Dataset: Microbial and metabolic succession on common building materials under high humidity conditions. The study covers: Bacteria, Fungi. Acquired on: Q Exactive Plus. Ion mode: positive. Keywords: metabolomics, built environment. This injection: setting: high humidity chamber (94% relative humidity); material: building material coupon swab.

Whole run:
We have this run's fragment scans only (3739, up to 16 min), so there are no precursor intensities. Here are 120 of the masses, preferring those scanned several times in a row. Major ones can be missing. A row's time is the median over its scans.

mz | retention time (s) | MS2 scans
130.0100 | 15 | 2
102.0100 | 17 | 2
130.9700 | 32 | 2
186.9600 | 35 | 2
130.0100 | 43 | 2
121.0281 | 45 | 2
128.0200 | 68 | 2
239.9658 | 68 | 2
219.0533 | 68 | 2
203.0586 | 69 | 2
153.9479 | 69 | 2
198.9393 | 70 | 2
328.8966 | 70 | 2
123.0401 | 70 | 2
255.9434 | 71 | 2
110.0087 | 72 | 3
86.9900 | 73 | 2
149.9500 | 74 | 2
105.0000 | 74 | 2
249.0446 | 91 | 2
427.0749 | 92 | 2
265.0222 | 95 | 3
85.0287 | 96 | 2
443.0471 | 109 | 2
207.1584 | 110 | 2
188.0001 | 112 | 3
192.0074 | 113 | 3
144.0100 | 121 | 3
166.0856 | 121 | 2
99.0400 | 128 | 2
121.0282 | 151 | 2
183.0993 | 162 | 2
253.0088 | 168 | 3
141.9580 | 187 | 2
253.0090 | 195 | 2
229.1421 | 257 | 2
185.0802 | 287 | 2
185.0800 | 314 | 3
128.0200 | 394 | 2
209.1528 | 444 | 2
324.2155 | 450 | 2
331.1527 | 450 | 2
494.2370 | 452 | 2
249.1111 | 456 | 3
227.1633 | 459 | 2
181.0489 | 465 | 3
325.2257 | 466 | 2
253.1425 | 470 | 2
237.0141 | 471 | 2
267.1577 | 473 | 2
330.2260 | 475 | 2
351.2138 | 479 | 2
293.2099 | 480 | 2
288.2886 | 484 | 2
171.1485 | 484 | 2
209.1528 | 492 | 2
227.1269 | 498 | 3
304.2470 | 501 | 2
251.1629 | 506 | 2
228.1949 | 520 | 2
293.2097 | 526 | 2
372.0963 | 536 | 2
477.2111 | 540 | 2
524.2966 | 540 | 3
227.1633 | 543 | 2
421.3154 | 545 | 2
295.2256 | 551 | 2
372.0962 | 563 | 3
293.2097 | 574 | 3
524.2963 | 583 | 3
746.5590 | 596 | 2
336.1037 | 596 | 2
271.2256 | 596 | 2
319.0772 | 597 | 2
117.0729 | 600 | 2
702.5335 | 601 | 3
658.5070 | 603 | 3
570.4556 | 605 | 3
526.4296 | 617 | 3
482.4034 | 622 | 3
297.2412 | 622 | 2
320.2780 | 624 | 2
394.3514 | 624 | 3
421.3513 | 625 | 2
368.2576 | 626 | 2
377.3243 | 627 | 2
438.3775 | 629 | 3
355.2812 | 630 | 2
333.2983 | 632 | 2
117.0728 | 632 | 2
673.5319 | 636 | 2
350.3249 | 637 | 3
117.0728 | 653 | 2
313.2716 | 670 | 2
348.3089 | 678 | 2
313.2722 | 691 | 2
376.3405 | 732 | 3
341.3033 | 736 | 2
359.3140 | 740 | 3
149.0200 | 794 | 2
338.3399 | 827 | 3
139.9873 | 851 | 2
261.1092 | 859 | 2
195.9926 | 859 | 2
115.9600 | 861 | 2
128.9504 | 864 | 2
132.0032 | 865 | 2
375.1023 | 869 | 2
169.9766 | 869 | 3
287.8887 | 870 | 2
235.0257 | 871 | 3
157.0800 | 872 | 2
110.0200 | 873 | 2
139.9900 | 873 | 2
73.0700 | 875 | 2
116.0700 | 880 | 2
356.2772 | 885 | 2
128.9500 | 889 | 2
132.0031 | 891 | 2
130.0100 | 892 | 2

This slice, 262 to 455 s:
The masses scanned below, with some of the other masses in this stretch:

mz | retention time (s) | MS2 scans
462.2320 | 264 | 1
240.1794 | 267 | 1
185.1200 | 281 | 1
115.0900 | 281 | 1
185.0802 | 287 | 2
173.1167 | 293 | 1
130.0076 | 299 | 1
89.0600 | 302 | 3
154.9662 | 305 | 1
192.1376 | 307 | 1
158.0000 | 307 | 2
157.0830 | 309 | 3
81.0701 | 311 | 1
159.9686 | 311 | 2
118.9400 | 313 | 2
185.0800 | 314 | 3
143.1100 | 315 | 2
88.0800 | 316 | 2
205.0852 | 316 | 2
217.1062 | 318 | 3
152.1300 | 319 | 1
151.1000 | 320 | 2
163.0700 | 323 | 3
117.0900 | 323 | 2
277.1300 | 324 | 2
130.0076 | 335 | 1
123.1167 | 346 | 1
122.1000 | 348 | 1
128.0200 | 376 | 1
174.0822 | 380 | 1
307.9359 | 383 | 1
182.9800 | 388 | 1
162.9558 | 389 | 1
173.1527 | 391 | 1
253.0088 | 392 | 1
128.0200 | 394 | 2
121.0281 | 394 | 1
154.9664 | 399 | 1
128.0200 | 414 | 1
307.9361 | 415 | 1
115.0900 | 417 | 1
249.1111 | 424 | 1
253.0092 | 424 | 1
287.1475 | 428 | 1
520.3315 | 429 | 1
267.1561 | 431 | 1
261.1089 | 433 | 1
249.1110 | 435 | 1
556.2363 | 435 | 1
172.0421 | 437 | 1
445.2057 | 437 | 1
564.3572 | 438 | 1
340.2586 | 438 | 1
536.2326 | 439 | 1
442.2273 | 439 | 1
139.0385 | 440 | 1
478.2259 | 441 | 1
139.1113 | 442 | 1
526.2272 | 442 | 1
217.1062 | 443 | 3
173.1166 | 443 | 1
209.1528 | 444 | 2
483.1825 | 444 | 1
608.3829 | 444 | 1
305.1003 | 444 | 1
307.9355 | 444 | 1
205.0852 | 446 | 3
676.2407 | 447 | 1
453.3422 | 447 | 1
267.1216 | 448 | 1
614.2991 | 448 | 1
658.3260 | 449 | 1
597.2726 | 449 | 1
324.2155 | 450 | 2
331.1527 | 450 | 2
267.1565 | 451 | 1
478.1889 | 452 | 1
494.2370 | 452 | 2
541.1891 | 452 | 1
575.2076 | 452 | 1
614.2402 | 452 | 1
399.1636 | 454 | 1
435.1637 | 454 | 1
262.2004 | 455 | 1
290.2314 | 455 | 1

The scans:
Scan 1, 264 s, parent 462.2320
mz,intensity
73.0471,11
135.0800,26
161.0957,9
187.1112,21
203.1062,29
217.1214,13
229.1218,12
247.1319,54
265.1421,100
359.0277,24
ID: C21H36NO10+; most likely C21H32O10 as [M+NH4]+. No structure assigned. Estimated probability 0.92. Class: Prenol lipids.
Peak assignments:
- 135.0800 C9H11O+
- 161.0957 C11H13O+
- 187.1112 C13H15O+
- 203.1062 C13H15O2+
- 217.1214 C14H17O2+
- 229.1218 C15H17O2+
- 247.1319 C15H19O3+
- 265.1421 C15H21O4+
Possible structures for C21H32O10 [M+NH4]+ (probability):
- 42% dihydrophaseic acid 4-O-glucoside, CC(C=CC1(O)C2(C)COC1(C)CC(OC1OC(CO)C(O)C(O)C1O)C2)=CC(=O)O
- 11% CC1C2(OC3OC(CO)C(O)C(O)C3O)CC34CC(=O)OC3(CC(O)C4C)C1(C)CO2
- 47% other

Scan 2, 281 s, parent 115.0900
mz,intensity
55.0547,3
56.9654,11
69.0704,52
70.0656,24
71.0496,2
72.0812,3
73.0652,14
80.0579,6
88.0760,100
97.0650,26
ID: No confident match or formula.

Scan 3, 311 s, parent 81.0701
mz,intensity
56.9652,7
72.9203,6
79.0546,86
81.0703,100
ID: The ion is C6H9+. A better scan would help confirm this.

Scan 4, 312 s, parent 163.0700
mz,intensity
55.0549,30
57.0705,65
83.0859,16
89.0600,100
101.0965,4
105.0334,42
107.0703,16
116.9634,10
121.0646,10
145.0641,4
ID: By mass alone: 107.0703 C4H11O3+, 89.0600 C4H9O2+. Possible markers: 89.0600 (polyethylene glycol unit).

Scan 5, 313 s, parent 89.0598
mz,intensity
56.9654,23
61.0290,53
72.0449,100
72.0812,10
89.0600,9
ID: The ion is C4H9O2+. A better scan would help confirm this. Much of the strong signal is not assigned to this ion.

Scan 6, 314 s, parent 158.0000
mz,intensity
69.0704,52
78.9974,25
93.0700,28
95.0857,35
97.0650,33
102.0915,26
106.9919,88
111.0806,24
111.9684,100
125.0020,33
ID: Not annotated.

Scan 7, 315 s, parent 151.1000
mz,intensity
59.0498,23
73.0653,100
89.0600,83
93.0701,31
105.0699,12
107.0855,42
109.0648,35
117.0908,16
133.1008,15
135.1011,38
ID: By mass alone: 107.0855 C8H11+, 105.0699 C8H9+, 93.0701 C7H9+.

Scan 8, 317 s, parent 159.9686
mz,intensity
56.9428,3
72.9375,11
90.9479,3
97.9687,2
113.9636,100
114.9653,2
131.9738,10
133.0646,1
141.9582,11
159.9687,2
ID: Reads as inorganic or metal-containing ion. Estimated probability 0.80.

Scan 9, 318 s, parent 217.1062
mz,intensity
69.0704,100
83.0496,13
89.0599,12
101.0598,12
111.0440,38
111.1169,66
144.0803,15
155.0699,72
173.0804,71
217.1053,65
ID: C10H17O5+; most likely C10H16O5 as [M+H]+. No structure assigned. Estimated probability 0.88.
Peak assignments:
- 69.0704 C5H9+
- 83.0496 C5H7O+
- 89.0599 C4H9O2+
- 101.0598 C5H9O2+
- 111.0440 C6H7O2+
- 111.1169 C8H15+
- 155.0699 C8H11O3+
- 173.0804 C8H13O4+
- 217.1053 C10H17O5+ precursor

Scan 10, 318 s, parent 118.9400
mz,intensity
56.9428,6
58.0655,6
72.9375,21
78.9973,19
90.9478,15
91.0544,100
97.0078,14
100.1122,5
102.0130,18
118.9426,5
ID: Unassigned.

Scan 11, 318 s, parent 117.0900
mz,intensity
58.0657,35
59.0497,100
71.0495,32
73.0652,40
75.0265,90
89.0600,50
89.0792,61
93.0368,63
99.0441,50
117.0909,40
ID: The ion is C6H13O2+. Much of the strong signal is not assigned to this ion.

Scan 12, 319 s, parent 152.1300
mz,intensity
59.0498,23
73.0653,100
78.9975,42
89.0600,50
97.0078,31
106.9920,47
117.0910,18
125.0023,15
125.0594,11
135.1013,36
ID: Unknown.

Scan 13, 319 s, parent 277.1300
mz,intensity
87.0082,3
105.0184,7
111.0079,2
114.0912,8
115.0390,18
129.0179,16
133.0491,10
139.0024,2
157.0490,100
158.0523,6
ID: By mass alone: 115.0390 C5H7O3+, 105.0184 C3H5O4+.

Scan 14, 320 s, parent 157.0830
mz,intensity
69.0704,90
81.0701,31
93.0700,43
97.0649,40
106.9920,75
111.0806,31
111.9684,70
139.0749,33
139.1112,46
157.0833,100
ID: Ion formula probably C6H14NaO3+. The call may need more than this one scan.

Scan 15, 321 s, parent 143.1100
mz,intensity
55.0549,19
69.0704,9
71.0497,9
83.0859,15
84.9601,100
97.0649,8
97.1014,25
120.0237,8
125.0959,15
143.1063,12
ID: Not annotated.

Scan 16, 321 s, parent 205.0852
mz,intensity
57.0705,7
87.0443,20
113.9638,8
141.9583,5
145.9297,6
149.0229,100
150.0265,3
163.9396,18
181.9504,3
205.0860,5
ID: [M+H-H2O]+ of C12H14O4; a weak lead is Monobutyl phthalate, CCCCOC(=O)c1ccccc1C(=O)O or something close to it. Estimated probability 0.65.
Peak assignments:
- 57.0705 C4H9+
- 87.0443 C4H7O2+
- 149.0229 C8H5O3+
- 205.0860 C12H13O3+ precursor
Possible structures for C12H14O4 [M+H-H2O]+ (probability):
- 30% Monobutyl phthalate, CCCCOC(=O)c1ccccc1C(=O)O
- 70% other

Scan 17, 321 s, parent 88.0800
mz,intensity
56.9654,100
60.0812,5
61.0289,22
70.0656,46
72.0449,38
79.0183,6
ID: No confident match or formula.

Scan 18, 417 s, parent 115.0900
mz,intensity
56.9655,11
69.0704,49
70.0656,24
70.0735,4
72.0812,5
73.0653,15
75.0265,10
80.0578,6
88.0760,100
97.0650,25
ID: No annotation.

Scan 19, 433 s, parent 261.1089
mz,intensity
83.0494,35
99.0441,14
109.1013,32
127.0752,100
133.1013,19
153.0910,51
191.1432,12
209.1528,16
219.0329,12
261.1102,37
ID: By mass alone: 133.1013 C10H13+, 109.1013 C8H13+, 83.0494 C5H7O+.

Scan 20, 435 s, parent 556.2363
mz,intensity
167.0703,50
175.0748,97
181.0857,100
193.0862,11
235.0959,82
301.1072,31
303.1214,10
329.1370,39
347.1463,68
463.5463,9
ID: C26H38NO12+; most likely C26H34O12 as [M+NH4]+. No structure assigned. Estimated probability 0.91. Class: 2-arylbenzofuran flavonoids.
Peak assignments:
- 167.0703 C9H11O3+
- 175.0748 C11H11O2+
- 181.0857 C10H13O3+
- 193.0862 C11H13O3+
- 235.0959 C13H15O4+
- 301.1072 C17H17O5+
- 303.1214 C17H19O5+
- 329.1370 C19H21O5+
- 347.1463 C19H23O6+

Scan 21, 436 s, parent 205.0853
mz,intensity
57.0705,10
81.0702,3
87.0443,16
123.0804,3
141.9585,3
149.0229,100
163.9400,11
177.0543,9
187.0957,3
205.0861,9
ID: The ion is C12H13O3+. Estimated probability 1.00.
Peak assignments:
- 57.0705 C4H9+
- 87.0443 C4H7O2+
- 149.0229 C8H5O3+
- 177.0543 C10H9O3+
- 205.0861 C12H13O3+ precursor

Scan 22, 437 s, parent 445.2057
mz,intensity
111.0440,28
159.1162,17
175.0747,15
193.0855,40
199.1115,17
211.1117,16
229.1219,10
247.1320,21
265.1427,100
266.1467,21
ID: C21H32O10, [M+H]+: CC(C=CC1(O)C2(C)COC1(C)CC(OC1OC(CO)C(O)C(O)C1O)C2)=CC(=O)O or an isomer (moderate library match). (Prenol lipids).
Peak assignments:
- 111.0440 C6H7O2+
- 159.1162 C12H15+
- 175.0747 C11H11O2+
- 193.0855 C11H13O3+
- 199.1115 C14H15O+
- 211.1117 C15H15O+
- 229.1219 C15H17O2+
- 247.1320 C15H19O3+
- 265.1427 C15H21O4+

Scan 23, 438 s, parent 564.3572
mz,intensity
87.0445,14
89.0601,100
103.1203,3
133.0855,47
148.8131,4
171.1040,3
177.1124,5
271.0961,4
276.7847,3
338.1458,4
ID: C24H50O13, seen as [M+NH4]+; assigned to dodecaethylene glycol, OCCOCCOCCOCCOCCOCCOCCOCCOCCOCCOCCOCCO. Estimated probability 0.95. Class: Organooxygen compounds.
Peak assignments:
- 87.0445 C4H7O2+
- 89.0601 C4H9O2+ (piece *CCOCCO)
- 133.0855 C6H13O3+ (piece *CCOCCOCCO)
- 177.1124 C8H17O4+ (piece *CCOCCOCCOCCO)
Possible structures for C24H50O13 [M+NH4]+ (probability):
- 95% dodecaethylene glycol, OCCOCCOCCOCCOCCOCCOCCOCCOCCOCCOCCOCCO
- 5% other

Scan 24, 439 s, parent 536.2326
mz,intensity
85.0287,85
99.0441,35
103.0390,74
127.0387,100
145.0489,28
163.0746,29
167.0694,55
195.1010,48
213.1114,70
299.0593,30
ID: By mass alone: 103.0390 C4H7O3+, 85.0287 C4H5O2+. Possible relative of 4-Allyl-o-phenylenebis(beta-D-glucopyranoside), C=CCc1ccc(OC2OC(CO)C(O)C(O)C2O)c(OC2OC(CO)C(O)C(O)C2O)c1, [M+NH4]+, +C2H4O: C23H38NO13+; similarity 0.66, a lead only.

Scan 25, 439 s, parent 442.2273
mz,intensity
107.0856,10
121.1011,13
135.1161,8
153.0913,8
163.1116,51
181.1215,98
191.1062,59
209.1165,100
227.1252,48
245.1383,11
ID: C18H36NO11+; most likely C18H32O11 as [M+NH4]+. No structure assigned. Estimated probability 0.94.
Peak assignments:
- 107.0856 C8H11+
- 121.1011 C9H13+
- 135.1161 C10H15+
- 153.0913 C9H13O2+
- 163.1116 C11H15O+
- 181.1215 C11H17O2+
- 191.1062 C12H15O2+
- 209.1165 C12H17O3+
- 245.1383 C12H21O5+

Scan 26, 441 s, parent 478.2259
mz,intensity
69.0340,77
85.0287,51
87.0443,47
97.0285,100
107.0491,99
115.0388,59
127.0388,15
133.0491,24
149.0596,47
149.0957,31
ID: [M+NH4]+ of C21H32O11; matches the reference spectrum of CC(CCc1ccc(O)cc1)OC1OC(COC2OCC(O)(CO)C2O)C(O)C(O)C1O. Stereochemistry is not determined.
Peak assignments:
- 69.0340 C4H5O+
- 85.0287 C4H5O2+
- 87.0443 C4H7O2+
- 97.0285 C5H5O2+
- 107.0491 C7H7O+
- 115.0388 C5H7O3+
- 127.0388 C6H7O3+
- 133.0491 C5H9O4+
- 149.0596 C9H9O2+
- 149.0957 C10H13O+

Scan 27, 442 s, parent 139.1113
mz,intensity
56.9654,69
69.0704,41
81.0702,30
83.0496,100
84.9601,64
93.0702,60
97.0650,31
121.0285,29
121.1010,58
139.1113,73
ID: The ion is C9H15O+. Estimated probability 1.00.
Peak assignments:
- 69.0704 C5H9+
- 81.0702 C6H9+
- 83.0496 C5H7O+
- 93.0702 C7H9+
- 97.0650 C6H9O+
- 121.1010 C9H13+
- 139.1113 C9H15O+ precursor
Possible structures for C9H14O [M+H]+ (probability):
- 14% Trans,cis-2,6-Nonadienal, CCC=CCCC=CC=O
- 5% 7-methyloct-6-en-1-yn-3-ol, C#CC(O)CCC=C(C)C
- 5% CC(C)C1C=CC(=O)CC1
- 76% other

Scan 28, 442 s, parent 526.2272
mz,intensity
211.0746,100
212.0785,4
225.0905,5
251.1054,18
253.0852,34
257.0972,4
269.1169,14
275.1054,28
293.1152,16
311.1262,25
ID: C25H36NO11+; most likely C25H32O11 as [M+NH4]+. No structure assigned. Estimated probability 0.95. Class: Diarylheptanoids.
Peak assignments:
- 211.0746 C14H11O2+
- 225.0905 C15H13O2+
- 251.1054 C17H15O2+
- 253.0852 C16H13O3+
- 257.0972 C19H13O+
- 269.1169 C17H17O3+
- 275.1054 C19H15O2+

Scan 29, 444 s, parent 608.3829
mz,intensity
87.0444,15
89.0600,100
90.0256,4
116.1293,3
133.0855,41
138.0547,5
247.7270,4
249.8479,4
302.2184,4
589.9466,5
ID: C26H54O14, seen as [M+NH4]+; assigned to HO-PEG13-OH, OCCOCCOCCOCCOCCOCCOCCOCCOCCOCCOCCOCCOCCO. Estimated probability 0.94. Class: Organooxygen compounds.
Peak assignments:
- 87.0444 C4H7O2+
- 89.0600 C4H9O2+ (piece *CCOCCO)
- 133.0855 C6H13O3+ (piece *CCOCCOCCO)
Possible structures for C26H54O14 [M+NH4]+ (probability):
- 94% HO-PEG13-OH, OCCOCCOCCOCCOCCOCCOCCOCCOCCOCCOCCOCCOCCO
- 6% other

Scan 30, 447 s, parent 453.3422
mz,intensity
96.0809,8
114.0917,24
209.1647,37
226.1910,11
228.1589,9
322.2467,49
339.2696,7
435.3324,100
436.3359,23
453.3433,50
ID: The ion is C24H45N4O4+. Estimated probability 0.98. Class: Lactams.
Peak assignments:
- 96.0809 C6H10N+
- 114.0917 C6H12NO+
- 209.1647 C12H21N2O+
- 226.1910 C12H24N3O+
- 228.1589 C12H22NO3+
- 322.2467 C18H32N3O2+
- 435.3324 C24H43N4O3+
- 453.3433 C24H45N4O4+ precursor

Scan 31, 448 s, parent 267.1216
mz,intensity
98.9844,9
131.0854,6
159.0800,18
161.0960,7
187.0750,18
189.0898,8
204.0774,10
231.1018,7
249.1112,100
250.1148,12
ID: C14H19O5+; most likely C14H18O5 as [M+H]+. No structure assigned. Estimated probability 0.93.
Peak assignments:
- 131.0854 C10H11+
- 159.0800 C11H11O+
- 161.0960 C11H13O+
- 187.0750 C12H11O2+
- 189.0898 C12H13O2+
- 231.1018 C14H15O3+
- 249.1112 C14H17O4+

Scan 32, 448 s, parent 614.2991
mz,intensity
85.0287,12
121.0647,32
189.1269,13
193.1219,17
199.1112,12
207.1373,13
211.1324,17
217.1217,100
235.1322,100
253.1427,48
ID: C26H48NO15+; most likely C26H44O15 as [M+NH4]+. No structure assigned. Estimated probability 0.99. Class: Fatty Acyls.
Peak assignments:
- 85.0287 C4H5O2+
- 121.0647 C8H9O+
- 189.1269 C13H17O+
- 193.1219 C12H17O2+
- 199.1112 C14H15O+
- 207.1373 C13H19O2+
- 211.1324 C12H19O3+
- 217.1217 C14H17O2+
- 235.1322 C14H19O3+
- 253.1427 C14H21O4+

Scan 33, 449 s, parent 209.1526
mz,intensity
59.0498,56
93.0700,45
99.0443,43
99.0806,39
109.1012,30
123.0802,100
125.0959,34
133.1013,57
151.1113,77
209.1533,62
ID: The ion is C13H21O2+. Estimated probability 1.00.
Peak assignments:
- 59.0498 C3H7O+
- 93.0700 C7H9+
- 99.0443 C5H7O2+
- 99.0806 C6H11O+
- 109.1012 C8H13+
- 123.0802 C8H11O+
- 125.0959 C8H13O+
- 133.1013 C10H13+
- 151.1113 C10H15O+
- 209.1533 C13H21O2+ precursor

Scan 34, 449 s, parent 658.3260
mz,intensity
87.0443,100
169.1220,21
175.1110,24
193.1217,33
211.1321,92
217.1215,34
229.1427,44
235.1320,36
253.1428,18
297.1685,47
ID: By mass alone: 87.0443 C4H7O2+. Formula candidates: C28H52NO16+ 0.18.

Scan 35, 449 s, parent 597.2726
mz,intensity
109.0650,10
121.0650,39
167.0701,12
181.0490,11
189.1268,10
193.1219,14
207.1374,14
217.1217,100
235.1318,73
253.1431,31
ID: Appears at about the same time as scan 32, and together they fit one molecule, C26H44O15, as [M+NH4]+ there and [M+H]+ here. That would make the ion C26H45O15+.
Peak assignments:
- 109.0650 C7H9O+
- 121.0650 C8H9O+
- 167.0701 C9H11O3+
- 181.0490 C9H9O4+
- 189.1268 C13H17O+
- 193.1219 C12H17O2+
- 207.1374 C13H19O2+
- 217.1217 C14H17O2+
- 235.1318 C14H19O3+
- 253.1431 C14H21O4+

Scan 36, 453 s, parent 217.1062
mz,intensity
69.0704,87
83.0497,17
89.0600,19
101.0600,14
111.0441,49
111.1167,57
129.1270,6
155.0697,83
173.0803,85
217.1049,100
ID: Best formula C9H14N4O as [M+Na]+; not identified further.
Peak assignments:
- 69.0704 C5H9+
- 83.0497 C5H7O+
- 173.0803 C7H10N4Na+
- 217.1049 C9H14N4NaO+ precursor

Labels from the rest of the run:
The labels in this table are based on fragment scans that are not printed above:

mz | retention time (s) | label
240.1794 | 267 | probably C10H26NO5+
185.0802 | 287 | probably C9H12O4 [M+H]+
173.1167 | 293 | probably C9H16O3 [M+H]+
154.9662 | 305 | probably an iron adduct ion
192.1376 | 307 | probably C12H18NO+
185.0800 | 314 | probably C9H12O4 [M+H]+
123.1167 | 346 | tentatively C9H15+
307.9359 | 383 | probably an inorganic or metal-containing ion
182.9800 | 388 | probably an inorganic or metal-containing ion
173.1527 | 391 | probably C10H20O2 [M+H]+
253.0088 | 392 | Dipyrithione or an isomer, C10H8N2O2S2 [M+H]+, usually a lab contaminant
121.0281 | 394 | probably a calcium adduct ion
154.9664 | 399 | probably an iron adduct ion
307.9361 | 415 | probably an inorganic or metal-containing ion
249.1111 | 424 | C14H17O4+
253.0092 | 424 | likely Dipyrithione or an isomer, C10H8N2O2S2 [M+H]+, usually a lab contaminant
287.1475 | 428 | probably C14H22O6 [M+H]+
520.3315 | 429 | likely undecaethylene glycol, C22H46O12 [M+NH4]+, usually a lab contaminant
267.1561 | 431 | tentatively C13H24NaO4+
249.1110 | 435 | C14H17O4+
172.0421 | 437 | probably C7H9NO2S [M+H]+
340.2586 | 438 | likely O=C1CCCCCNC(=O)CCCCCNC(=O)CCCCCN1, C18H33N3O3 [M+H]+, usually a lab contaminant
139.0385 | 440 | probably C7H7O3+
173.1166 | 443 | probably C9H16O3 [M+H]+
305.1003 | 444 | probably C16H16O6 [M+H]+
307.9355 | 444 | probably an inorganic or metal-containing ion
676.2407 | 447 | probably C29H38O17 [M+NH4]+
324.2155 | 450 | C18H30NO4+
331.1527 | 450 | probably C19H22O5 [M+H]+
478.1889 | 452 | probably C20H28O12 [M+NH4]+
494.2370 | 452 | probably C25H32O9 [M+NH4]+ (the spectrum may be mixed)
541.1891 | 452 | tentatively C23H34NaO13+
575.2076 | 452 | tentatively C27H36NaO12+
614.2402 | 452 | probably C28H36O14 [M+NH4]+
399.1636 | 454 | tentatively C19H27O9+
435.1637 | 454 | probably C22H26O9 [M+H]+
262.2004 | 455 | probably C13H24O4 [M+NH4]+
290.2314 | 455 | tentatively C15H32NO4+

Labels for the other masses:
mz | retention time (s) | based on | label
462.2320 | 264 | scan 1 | probably C21H32O10 [M+NH4]+
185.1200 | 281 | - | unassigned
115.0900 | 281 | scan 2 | unassigned
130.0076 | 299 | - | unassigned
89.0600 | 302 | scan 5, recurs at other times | probably C4H9O2+ (the spectrum may be mixed) (perhaps background, or a peak's tail)
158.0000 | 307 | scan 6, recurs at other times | unassigned (perhaps background, or a peak's tail)
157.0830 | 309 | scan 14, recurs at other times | tentatively C6H14NaO3+ (perhaps background, or a peak's tail)
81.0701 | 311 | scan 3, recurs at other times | probably C6H9+ (perhaps background, or a peak's tail)
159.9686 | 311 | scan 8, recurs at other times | probably an inorganic or metal-containing ion (perhaps background, or a peak's tail)
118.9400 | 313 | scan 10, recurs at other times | unassigned (perhaps background, or a peak's tail)
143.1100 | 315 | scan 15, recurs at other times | unassigned (perhaps background, or a peak's tail)
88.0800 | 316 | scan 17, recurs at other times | unassigned (perhaps background, or a peak's tail)
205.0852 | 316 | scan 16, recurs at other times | tentatively Monobutyl phthalate or an isomer, C12H14O4 [M+H-H2O]+, usually a lab contaminant (perhaps background, or a peak's tail)
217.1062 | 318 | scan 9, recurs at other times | probably C10H16O5 [M+H]+ (perhaps background, or a peak's tail)
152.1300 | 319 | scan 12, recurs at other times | unassigned (perhaps background, or a peak's tail)
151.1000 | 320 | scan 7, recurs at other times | unassigned (perhaps background, or a peak's tail)
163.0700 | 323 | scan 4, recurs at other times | unassigned (perhaps background, or a peak's tail)
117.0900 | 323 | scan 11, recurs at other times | probably C6H13O2+ (the spectrum may be mixed) (perhaps background, or a peak's tail)
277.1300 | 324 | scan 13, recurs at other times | unassigned (perhaps background, or a peak's tail)
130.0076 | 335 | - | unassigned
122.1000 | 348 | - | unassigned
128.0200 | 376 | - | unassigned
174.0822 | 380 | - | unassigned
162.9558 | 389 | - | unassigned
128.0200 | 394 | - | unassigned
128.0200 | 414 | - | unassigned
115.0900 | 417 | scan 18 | unassigned
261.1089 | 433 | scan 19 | unassigned
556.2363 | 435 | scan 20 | probably C26H34O12 [M+NH4]+
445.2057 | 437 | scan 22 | tentatively CC(C=CC1(O)C2(C)COC1(C)CC(OC1OC(CO)C(O)C(O)C1O)C2)=CC(=O)O or an isomer, C21H32O10 [M+H]+
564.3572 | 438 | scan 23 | dodecaethylene glycol, C24H50O13 [M+NH4]+, usually a lab contaminant
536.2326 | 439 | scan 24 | unassigned
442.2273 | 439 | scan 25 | probably C18H32O11 [M+NH4]+
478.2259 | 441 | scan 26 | putatively CC(CCc1ccc(O)cc1)OC1OC(COC2OCC(O)(CO)C2O)C(O)C(O)C1O or an isomer, C21H32O11 [M+NH4]+
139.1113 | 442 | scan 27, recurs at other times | C9H15O+ (perhaps background, or a peak's tail)
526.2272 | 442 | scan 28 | probably C25H32O11 [M+NH4]+
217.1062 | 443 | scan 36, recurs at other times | probably C9H14N4O [M+Na]+ (perhaps background, or a peak's tail)
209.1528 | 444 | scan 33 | C13H21O2+
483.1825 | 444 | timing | probably [M+Na]+ of the molecule that gives 478.2259 (C21H32O11)
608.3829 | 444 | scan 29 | HO-PEG13-OH, C26H54O14 [M+NH4]+, usually a lab contaminant
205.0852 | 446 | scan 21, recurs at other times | C12H13O3+ (perhaps background, or a peak's tail)
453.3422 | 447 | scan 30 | C24H45N4O4+
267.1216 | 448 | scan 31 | probably C14H18O5 [M+H]+
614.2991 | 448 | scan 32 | probably C26H44O15 [M+NH4]+
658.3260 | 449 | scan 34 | unassigned
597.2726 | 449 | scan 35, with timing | probably [M+H]+ of the molecule that gives 614.2991 (C26H44O15)
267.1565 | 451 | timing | probably [M+Na]+ of the molecule that gives 262.2004 (C13H24O4)

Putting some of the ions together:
- At 441 s, 2 masses probably come from one molecule, putatively CC(CCc1ccc(O)cc1)OC1OC(COC2OCC(O)(CO)C2O)C(O)C(O)C1O or an isomer (C21H32O11): 478.2259 [M+NH4]+ and 483.1825 [M+Na]+.
- At 448 s, 2 masses probably come from one molecule, C26H44O15: 614.2991 [M+NH4]+ and 597.2726 [M+H]+.
- At 455 s, 2 masses probably come from one molecule, C13H24O4: 262.2004 [M+NH4]+ and 267.1565 [M+Na]+.